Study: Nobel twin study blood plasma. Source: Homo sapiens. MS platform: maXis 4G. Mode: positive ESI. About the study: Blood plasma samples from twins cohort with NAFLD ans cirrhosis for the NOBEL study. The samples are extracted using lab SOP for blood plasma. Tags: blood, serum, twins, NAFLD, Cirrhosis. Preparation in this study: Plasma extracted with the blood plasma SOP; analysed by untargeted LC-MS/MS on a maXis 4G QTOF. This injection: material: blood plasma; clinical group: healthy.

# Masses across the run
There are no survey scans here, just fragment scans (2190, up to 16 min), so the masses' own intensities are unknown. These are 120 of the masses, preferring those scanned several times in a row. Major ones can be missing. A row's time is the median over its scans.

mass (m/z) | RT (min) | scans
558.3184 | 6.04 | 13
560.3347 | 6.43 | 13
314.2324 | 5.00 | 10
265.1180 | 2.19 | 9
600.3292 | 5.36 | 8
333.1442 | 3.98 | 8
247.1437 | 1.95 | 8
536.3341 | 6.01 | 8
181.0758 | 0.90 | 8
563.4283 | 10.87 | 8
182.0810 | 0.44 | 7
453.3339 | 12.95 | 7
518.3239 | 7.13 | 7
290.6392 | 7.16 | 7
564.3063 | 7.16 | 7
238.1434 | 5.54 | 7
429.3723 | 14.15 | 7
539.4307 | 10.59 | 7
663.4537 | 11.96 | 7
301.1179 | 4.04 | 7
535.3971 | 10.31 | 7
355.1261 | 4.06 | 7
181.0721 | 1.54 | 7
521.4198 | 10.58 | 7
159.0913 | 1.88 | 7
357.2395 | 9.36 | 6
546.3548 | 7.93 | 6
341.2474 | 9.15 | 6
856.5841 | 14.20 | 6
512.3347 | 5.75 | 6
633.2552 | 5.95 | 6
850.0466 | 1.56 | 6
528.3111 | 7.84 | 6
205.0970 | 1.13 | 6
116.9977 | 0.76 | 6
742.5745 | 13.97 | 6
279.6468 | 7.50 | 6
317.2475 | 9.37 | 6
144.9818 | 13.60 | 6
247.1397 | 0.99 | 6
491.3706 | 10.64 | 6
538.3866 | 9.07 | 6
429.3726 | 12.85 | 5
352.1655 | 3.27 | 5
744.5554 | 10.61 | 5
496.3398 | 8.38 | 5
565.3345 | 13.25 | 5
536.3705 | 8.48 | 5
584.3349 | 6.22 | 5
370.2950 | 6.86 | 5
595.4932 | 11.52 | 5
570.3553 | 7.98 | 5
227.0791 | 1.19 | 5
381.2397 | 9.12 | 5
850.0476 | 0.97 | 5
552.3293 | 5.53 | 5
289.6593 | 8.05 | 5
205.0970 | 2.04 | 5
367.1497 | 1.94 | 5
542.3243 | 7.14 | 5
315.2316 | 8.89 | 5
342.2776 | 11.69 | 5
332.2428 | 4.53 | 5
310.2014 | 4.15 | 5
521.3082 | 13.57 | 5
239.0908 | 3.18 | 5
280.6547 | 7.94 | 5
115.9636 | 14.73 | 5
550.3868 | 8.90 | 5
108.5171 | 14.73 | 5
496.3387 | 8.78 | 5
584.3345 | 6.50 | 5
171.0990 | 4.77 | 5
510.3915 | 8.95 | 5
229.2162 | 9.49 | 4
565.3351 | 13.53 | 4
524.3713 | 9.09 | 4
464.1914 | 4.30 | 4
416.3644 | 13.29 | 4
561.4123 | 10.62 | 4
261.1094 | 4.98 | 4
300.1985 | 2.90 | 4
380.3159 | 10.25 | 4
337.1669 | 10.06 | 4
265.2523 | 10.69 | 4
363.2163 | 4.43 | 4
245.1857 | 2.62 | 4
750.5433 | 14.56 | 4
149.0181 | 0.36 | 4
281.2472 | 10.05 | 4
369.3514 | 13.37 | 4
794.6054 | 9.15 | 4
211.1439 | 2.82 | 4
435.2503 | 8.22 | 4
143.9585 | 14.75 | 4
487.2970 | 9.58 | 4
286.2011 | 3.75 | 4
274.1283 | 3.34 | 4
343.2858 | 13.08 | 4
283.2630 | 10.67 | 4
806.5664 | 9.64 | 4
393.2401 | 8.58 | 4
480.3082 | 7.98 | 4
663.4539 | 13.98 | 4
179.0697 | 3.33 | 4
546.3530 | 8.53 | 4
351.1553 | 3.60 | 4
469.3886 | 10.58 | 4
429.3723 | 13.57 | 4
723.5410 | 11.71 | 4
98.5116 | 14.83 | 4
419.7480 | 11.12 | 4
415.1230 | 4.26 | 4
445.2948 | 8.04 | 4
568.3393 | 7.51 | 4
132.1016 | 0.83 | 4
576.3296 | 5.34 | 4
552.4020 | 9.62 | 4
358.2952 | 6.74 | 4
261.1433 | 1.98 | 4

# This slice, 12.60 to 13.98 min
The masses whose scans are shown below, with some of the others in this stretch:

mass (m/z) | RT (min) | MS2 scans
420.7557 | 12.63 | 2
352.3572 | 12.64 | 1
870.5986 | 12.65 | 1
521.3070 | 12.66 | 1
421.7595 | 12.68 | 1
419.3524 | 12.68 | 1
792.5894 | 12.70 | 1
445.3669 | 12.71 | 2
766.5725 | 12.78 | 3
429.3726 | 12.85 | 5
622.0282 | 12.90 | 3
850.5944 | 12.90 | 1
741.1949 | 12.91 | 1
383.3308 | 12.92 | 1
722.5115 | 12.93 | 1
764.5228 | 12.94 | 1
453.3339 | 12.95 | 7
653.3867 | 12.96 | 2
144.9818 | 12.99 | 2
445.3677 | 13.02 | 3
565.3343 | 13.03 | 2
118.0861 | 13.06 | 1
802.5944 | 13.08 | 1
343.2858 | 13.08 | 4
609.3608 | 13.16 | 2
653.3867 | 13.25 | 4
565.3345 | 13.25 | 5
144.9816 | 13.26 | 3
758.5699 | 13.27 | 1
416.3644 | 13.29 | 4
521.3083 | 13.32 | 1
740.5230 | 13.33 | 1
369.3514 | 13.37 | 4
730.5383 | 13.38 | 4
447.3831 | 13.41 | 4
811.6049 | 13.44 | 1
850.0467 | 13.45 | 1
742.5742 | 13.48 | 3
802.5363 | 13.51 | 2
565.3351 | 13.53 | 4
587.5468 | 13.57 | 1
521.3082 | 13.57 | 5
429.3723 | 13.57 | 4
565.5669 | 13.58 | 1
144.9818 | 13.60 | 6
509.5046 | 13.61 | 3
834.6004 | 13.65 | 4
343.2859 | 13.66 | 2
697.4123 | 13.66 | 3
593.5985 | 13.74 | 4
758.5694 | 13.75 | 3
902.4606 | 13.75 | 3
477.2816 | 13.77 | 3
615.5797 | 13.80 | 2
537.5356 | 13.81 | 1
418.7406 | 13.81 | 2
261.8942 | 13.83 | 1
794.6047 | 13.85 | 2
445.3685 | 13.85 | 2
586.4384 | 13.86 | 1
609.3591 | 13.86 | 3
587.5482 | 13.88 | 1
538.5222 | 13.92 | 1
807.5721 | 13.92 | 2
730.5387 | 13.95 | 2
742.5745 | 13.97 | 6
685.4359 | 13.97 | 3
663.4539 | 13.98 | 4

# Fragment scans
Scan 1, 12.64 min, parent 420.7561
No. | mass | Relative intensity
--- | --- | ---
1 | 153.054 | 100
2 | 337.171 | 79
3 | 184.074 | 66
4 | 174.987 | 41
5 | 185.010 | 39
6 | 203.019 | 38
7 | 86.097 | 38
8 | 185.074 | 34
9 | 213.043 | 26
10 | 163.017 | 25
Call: Fragments with one fitting formula: 153.054 C8H9O3+.

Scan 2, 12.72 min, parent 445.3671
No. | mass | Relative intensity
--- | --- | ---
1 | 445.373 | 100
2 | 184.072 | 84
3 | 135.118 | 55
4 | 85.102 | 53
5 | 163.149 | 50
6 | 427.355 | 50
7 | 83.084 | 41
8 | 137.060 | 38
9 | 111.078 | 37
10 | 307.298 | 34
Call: Mass differences fit H2O to 427.355.

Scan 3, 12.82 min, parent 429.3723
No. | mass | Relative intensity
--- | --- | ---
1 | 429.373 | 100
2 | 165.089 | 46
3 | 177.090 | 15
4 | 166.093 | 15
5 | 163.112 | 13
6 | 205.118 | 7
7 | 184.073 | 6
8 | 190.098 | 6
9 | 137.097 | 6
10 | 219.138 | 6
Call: Ion formula C29H49O2+; adduct and structure open.

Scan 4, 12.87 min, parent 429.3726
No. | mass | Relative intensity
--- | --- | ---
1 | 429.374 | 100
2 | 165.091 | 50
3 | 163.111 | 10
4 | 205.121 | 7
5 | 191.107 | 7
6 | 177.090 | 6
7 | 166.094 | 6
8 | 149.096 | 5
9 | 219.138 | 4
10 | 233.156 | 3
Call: Candidate ion formulas, none certain: C29H49O2+, score 0.93. Under C29H49O2+: assigned ions: 205.121 C13H17O2+, 191.107 C12H15O2+, 177.090 C11H13O2+, 165.091 C10H13O2+, 163.111 C11H15O+, 149.096 C10H13O+.

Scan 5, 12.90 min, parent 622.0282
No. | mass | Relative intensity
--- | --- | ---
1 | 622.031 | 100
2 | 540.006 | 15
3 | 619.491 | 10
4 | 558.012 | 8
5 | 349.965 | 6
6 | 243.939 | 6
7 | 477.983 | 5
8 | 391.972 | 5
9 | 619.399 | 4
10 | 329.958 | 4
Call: Mass differences fit CH2O2 + H2O to 558.012.

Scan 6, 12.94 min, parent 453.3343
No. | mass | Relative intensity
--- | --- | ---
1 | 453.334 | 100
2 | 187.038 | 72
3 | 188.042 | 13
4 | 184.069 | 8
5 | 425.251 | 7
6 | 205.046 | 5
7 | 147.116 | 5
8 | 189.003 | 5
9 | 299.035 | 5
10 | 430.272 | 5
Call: Best ion formula, uncertain: C28H46NaO3+. This ion alone may not settle the call.

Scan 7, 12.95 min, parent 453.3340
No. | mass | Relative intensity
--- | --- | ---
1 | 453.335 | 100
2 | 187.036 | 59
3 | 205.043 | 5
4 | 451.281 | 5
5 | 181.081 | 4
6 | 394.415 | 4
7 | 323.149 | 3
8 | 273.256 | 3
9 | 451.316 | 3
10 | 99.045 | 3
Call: Best ion formula, uncertain: C28H46NaO3+. This ion alone may not settle the call. Estimated probability 0.76.
Peak formulas, by exact mass: 453.335: C28H46NaO3+ precursor | 273.256: C20H33+ | 187.036: C9H8NaO3+

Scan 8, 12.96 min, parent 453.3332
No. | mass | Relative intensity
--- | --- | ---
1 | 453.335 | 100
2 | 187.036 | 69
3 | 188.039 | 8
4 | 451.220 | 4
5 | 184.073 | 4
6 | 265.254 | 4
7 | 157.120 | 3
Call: Best ion formula, uncertain: C28H46NaO3+. This ion alone may not settle the call. Estimated probability 0.84.
Peak formulas, by exact mass: 453.335: C28H46NaO3+ precursor | 187.036: C9H8NaO3+

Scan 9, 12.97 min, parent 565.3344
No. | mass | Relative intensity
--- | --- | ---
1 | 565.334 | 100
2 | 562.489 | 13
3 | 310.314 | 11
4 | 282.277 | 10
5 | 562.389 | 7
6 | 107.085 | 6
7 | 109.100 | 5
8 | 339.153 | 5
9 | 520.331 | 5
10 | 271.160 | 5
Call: Fragments with one fitting formula: 107.085 C8H11+.

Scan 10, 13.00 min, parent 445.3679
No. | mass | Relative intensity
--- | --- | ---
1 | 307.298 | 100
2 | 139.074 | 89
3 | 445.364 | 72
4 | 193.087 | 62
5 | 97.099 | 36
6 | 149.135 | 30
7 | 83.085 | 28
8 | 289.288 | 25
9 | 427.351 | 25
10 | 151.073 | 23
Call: Best ion formula, uncertain: C29H49O3+. Estimated probability 0.55.
Peak formulas, by exact mass: 445.364: C29H49O3+ precursor | 307.298: C21H39O+ | 289.288: C21H37+ | 139.074: C8H11O2+ | 83.085: C6H11+

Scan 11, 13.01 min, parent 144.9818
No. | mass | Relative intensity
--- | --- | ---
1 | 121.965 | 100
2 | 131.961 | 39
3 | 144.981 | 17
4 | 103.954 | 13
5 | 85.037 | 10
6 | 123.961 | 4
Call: Reads as inorganic or metal-containing ion. Estimated probability 0.80.

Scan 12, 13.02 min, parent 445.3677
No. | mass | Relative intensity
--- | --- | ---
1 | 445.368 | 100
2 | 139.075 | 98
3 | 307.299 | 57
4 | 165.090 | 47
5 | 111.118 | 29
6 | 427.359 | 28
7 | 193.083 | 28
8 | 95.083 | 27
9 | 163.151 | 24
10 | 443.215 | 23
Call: Best ion formula, uncertain: C29H49O3+.

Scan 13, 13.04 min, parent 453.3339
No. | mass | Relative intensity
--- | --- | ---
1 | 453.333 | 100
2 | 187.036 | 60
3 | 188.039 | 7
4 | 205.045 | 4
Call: Best ion formula, uncertain: C28H46NaO3+. This ion alone may not settle the call. Estimated probability 0.73.
Peak formulas, by exact mass: 453.333: C28H46NaO3+ precursor | 187.036: C9H8NaO3+

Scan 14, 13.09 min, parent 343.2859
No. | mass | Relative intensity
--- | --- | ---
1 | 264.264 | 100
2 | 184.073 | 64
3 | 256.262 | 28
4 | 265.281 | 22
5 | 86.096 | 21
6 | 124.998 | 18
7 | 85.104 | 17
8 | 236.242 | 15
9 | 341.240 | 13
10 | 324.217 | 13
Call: Fragments with one fitting formula: 86.096 C5H12N+.

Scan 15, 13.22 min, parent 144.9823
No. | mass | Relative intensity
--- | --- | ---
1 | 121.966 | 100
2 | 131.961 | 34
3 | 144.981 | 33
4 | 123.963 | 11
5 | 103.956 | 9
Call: Best ion formula, uncertain: C5H2N2NaS+. This scan alone may not settle the call. Much of the strong signal is not assigned to this ion.

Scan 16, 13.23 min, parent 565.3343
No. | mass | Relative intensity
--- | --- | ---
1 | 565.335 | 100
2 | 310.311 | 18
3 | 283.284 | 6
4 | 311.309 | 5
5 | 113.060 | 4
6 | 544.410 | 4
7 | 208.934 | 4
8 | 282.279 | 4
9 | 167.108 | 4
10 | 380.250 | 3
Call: Unknown.

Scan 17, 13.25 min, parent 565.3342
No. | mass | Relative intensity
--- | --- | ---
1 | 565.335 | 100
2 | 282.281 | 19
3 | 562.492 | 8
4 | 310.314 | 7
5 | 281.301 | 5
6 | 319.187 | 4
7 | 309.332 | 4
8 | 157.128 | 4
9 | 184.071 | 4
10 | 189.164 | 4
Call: Best ion formula, uncertain: C29H50NaO9+. The call may need more than this one scan.

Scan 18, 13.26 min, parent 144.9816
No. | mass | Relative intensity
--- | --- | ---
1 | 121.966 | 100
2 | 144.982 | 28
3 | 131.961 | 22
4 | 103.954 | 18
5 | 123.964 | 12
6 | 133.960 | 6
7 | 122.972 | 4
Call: Reads as inorganic or metal-containing ion. Estimated probability 0.80.

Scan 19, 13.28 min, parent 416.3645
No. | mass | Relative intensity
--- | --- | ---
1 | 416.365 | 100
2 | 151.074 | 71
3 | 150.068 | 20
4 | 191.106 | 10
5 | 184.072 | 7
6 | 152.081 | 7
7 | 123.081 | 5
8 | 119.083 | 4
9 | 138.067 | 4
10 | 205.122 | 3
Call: Fragments with one fitting formula: 152.081 C7H10N3O+. Candidate ion formulas, none certain: C24H51NO2P+, score 0.23.

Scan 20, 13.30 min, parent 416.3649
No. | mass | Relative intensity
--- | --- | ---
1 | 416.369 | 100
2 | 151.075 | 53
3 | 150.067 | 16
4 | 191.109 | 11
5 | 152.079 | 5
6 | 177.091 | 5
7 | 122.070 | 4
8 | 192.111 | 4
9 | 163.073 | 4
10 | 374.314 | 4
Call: Fragments with one fitting formula: 151.075 C9H11O2+.

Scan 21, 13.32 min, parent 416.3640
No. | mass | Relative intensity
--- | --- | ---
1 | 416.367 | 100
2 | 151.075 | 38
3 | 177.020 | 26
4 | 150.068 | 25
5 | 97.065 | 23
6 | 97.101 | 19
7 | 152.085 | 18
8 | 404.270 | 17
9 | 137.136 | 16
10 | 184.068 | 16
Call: Unknown.

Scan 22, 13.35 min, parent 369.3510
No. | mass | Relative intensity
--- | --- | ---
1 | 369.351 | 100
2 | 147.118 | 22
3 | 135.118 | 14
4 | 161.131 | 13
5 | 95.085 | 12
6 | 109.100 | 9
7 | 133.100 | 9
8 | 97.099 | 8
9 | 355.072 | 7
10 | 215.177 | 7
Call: Ion formula C27H45+; adduct and structure open.

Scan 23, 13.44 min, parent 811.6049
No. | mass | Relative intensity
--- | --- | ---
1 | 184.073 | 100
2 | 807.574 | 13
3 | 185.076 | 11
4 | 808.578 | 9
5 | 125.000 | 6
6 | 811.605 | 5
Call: Probably PC 38:4, C46H84NO8P, as [M+H]+. The selected precursor is its M+1 isotope peak. Estimated probability 0.73.

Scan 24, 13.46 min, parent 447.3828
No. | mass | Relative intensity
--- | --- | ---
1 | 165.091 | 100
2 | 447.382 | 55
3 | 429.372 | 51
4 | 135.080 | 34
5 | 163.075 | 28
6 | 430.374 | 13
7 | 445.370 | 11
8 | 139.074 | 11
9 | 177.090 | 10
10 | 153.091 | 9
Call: Ion C29H51O3+, likely [M+H]+ of C29H50O3; structure open. Estimated probability 0.78.
Chance of each structure for C29H50O3 [M+H]+: Tocopherylquinone, CC1=C(C)C(=O)C(CCC(C)(O)CCCC(C)CCCC(C)CCCC(C)C)=C(C)C1=O: 25% | Cc1c(O)c(C)c2c(c1CO)OC(C)(CCCC(C)CCCC(C)CCCC(C)C)CC2: 17% | Cc1c(C)c2c(c(C)c1O)CCC(C)(CCCC(C)CC(O)CC(C)CCCC(C)C)O2: 16% | Cc1c(C)c2c(c(C)c1O)CCC(C)(CCCC(C)CCCC(C)CCCC(C)(C)O)O2: 5% | something else: 37%
Peak formulas, by exact mass: 447.382: C29H51O3+ precursor | 429.372: C29H49O2+ | 177.090: C11H13O2+ | 165.091: C10H13O2+ | 163.075: C10H11O2+ | 153.091: C9H13O2+ | 139.074: C8H11O2+ | 135.080: C9H11O+

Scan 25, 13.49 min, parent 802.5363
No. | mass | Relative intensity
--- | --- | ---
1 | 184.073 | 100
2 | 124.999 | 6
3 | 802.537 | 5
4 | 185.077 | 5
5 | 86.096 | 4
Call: Best ion formula, uncertain: C44H78NNaO8P+. Estimated probability 0.87. Class: Glycerophospholipids.
Peak formulas, by exact mass: 802.537: C44H78NNaO8P+ precursor | 86.096: C5H12N+

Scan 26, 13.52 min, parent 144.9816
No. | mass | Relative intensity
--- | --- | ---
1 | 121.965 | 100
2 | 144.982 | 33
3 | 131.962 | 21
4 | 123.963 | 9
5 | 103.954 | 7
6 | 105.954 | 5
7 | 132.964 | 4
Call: Reads as inorganic or metal-containing ion. Estimated probability 0.80.

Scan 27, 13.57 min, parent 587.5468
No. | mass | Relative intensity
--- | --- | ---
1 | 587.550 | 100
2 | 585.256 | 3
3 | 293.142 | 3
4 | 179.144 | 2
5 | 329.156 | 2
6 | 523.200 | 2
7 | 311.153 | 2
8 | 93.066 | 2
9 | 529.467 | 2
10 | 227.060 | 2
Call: Ion formula C36H72N2NaO2+; adduct and structure open. This ion alone may not settle the call.

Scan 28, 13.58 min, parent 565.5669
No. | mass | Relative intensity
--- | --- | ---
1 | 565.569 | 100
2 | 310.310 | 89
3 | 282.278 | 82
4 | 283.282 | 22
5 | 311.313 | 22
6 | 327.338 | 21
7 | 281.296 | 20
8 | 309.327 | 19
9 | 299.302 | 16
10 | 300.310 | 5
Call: Candidate ion formulas, none certain: C36H73N2O2+, score 0.41.

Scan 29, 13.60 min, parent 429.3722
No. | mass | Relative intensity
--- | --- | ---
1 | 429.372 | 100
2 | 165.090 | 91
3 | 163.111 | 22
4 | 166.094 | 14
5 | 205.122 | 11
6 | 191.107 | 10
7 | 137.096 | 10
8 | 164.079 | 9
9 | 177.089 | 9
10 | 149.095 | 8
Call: Ion formula C29H49O2+; adduct and structure open. This scan alone may not settle the call. Estimated probability 0.97.
Peak formulas, by exact mass: 429.372: C29H49O2+ precursor | 205.122: C13H17O2+ | 177.089: C11H13O2+ | 165.090: C10H13O2+ | 163.111: C11H15O+ | 149.095: C10H13O+ | 137.096: C9H13O+

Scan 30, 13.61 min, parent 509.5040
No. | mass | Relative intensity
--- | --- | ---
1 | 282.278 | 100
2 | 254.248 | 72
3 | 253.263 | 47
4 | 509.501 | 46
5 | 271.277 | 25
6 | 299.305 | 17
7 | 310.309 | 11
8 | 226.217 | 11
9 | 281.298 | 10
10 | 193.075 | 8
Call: Best ion formula, uncertain: C32H65N2O2+. This scan alone may not settle the call. Estimated probability 0.73.
Peak formulas, by exact mass: 509.501: C32H65N2O2+ precursor | 310.309: C20H40NO+ | 299.305: C18H39N2O+ | 282.278: C18H36NO+ | 253.263: C16H33N2+

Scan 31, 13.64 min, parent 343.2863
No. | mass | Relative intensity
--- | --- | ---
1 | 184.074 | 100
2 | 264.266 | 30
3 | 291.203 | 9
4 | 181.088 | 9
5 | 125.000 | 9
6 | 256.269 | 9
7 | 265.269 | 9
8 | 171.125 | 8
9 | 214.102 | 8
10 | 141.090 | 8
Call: Fragments with one fitting formula: 141.090 C8H13O2+.

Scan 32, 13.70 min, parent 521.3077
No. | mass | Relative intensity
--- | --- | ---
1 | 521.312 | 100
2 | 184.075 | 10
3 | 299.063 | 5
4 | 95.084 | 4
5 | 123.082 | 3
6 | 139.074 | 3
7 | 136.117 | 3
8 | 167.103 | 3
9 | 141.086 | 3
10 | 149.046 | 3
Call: Reads as siloxane background ion. This scan alone may not settle the call. Estimated probability 0.93.

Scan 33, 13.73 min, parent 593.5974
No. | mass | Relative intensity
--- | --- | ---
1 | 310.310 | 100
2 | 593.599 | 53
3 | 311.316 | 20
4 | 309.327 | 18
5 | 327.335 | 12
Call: Ion formula C38H77N2O2+; adduct and structure open.

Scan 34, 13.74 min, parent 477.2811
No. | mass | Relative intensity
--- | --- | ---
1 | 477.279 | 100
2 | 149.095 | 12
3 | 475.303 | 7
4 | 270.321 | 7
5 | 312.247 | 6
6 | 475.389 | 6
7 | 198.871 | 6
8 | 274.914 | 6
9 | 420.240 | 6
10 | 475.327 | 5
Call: Best ion formula, uncertain: C25H42NaO7+.

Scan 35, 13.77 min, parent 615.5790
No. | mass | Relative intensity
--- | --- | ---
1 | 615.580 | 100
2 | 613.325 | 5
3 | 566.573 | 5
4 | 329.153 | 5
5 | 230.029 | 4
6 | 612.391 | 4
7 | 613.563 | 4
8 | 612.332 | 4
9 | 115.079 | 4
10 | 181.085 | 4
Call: Best ion formula, uncertain: C38H76N2NaO2+. This ion alone may not settle the call.

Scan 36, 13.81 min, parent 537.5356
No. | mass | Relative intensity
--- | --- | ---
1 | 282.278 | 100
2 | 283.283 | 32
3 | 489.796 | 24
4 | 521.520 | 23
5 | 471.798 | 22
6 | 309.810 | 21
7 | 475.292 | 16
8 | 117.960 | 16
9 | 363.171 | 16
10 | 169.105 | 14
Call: Best ion formula, uncertain: C34H69N2O2+. This scan alone may not settle the call. Much of the strong signal is not assigned to this ion.

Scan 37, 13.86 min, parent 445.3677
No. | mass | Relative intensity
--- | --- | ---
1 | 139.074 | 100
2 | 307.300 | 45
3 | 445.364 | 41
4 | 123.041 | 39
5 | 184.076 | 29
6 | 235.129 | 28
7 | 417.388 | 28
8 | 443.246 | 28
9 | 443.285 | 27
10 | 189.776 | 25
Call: Best ion formula, uncertain: C29H49O3+. Much of the strong signal is not assigned to this ion.

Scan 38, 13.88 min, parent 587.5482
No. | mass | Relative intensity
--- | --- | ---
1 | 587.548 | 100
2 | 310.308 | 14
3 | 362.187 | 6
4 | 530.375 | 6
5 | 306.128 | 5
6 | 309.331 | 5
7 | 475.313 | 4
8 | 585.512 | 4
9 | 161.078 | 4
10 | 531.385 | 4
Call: Best ion formula, uncertain: C36H72N2NaO2+. This ion alone may not settle the call.

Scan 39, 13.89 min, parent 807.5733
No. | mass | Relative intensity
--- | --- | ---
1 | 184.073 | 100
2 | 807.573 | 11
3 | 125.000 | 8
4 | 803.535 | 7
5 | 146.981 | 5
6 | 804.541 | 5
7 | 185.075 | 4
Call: Probably PC 38:6, C46H80NO8P, as [M+H]+. The selected precursor is its M+1 isotope peak. Estimated probability 0.85.

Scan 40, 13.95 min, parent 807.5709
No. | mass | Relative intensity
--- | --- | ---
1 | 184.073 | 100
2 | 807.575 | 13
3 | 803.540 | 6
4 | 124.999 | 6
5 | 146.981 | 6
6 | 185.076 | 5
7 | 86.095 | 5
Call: Tentatively the lipid PC 38:6 (C46H80NO8P, [M+H]+). The selected precursor is its M+1 isotope peak. Estimated probability 0.69.

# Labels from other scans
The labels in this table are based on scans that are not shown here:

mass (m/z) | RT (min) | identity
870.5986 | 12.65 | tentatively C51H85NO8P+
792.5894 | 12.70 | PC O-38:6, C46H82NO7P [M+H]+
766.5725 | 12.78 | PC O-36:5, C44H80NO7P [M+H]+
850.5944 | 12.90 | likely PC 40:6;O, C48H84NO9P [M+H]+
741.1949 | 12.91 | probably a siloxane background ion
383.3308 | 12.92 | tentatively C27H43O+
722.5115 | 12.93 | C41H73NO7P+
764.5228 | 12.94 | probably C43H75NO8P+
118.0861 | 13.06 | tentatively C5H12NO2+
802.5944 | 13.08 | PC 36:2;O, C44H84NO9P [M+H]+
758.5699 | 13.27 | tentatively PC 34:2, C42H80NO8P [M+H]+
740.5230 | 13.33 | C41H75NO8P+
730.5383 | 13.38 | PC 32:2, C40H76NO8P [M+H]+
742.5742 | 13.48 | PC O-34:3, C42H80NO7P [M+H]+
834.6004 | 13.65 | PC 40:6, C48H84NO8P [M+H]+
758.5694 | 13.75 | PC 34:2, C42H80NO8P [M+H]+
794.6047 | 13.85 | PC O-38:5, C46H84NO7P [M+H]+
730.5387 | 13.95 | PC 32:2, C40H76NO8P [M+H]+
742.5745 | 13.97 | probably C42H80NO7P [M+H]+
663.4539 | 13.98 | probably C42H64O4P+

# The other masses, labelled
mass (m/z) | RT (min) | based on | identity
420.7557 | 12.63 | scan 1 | no label
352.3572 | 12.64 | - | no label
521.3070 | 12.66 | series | probably a PEG-type polymer or detergent, in a series with steps of C2H4O
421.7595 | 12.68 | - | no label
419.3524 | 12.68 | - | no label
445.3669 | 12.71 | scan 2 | no label
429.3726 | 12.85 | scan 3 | probably C29H49O2+
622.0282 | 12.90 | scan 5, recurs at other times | no label (perhaps background, or a peak's tail)
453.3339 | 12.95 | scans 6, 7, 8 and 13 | tentatively C28H46NaO3+
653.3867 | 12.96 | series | probably a PEG-type polymer or detergent, in a series with steps of C2H4O
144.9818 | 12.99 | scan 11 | probably an inorganic or metal-containing ion
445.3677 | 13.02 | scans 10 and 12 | tentatively C29H49O3+
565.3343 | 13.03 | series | probably a PEG-type polymer or detergent, in a series with steps of C2H4O
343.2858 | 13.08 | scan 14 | no label
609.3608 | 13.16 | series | probably a PEG-type polymer or detergent, in a series with steps of C2H4O
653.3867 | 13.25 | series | probably a PEG-type polymer or detergent, in a series with steps of C2H4O
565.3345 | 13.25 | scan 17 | tentatively C29H50NaO9+, in a PEG-type series, so probably a contaminant
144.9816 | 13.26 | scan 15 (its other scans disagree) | tentatively C5H2N2NaS+ (the spectrum may be mixed)
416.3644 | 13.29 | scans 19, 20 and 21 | no label
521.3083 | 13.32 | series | probably a PEG-type polymer or detergent, in a series with steps of C2H4O
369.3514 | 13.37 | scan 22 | probably C27H45+
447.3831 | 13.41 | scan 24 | probably C29H50O3 [M+H]+
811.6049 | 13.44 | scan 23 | perhaps an isotope peak of C46H85NO8P+
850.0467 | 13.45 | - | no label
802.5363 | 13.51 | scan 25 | tentatively C44H78NNaO8P+
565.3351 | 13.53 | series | probably a PEG-type polymer or detergent, in a series with steps of C2H4O
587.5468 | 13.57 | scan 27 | probably C36H72N2NaO2+
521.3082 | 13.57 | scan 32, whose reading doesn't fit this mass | probably a PEG-type polymer or detergent, in a series with steps of C2H4O
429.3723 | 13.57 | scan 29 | probably C29H49O2+
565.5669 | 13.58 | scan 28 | no label
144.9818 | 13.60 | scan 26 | probably an inorganic or metal-containing ion
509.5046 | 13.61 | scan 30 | tentatively C32H65N2O2+
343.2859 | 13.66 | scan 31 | no label
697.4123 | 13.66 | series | probably a PEG-type polymer or detergent, in a series with steps of C2H4O
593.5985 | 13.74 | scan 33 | probably C38H77N2O2+
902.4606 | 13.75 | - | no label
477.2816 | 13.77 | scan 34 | tentatively C25H42NaO7+, in a PEG-type series, so probably a contaminant
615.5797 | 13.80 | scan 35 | tentatively C38H76N2NaO2+
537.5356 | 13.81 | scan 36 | tentatively C34H69N2O2+ (the spectrum may be mixed)
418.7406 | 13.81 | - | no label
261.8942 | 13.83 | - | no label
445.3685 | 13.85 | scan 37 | tentatively C29H49O3+ (the spectrum may be mixed)
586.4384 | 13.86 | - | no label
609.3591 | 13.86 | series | probably a PEG-type polymer or detergent, in a series with steps of C2H4O
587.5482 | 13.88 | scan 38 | tentatively C36H72N2NaO2+
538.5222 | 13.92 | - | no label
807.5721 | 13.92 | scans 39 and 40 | perhaps an isotope peak of C46H81NO8P+
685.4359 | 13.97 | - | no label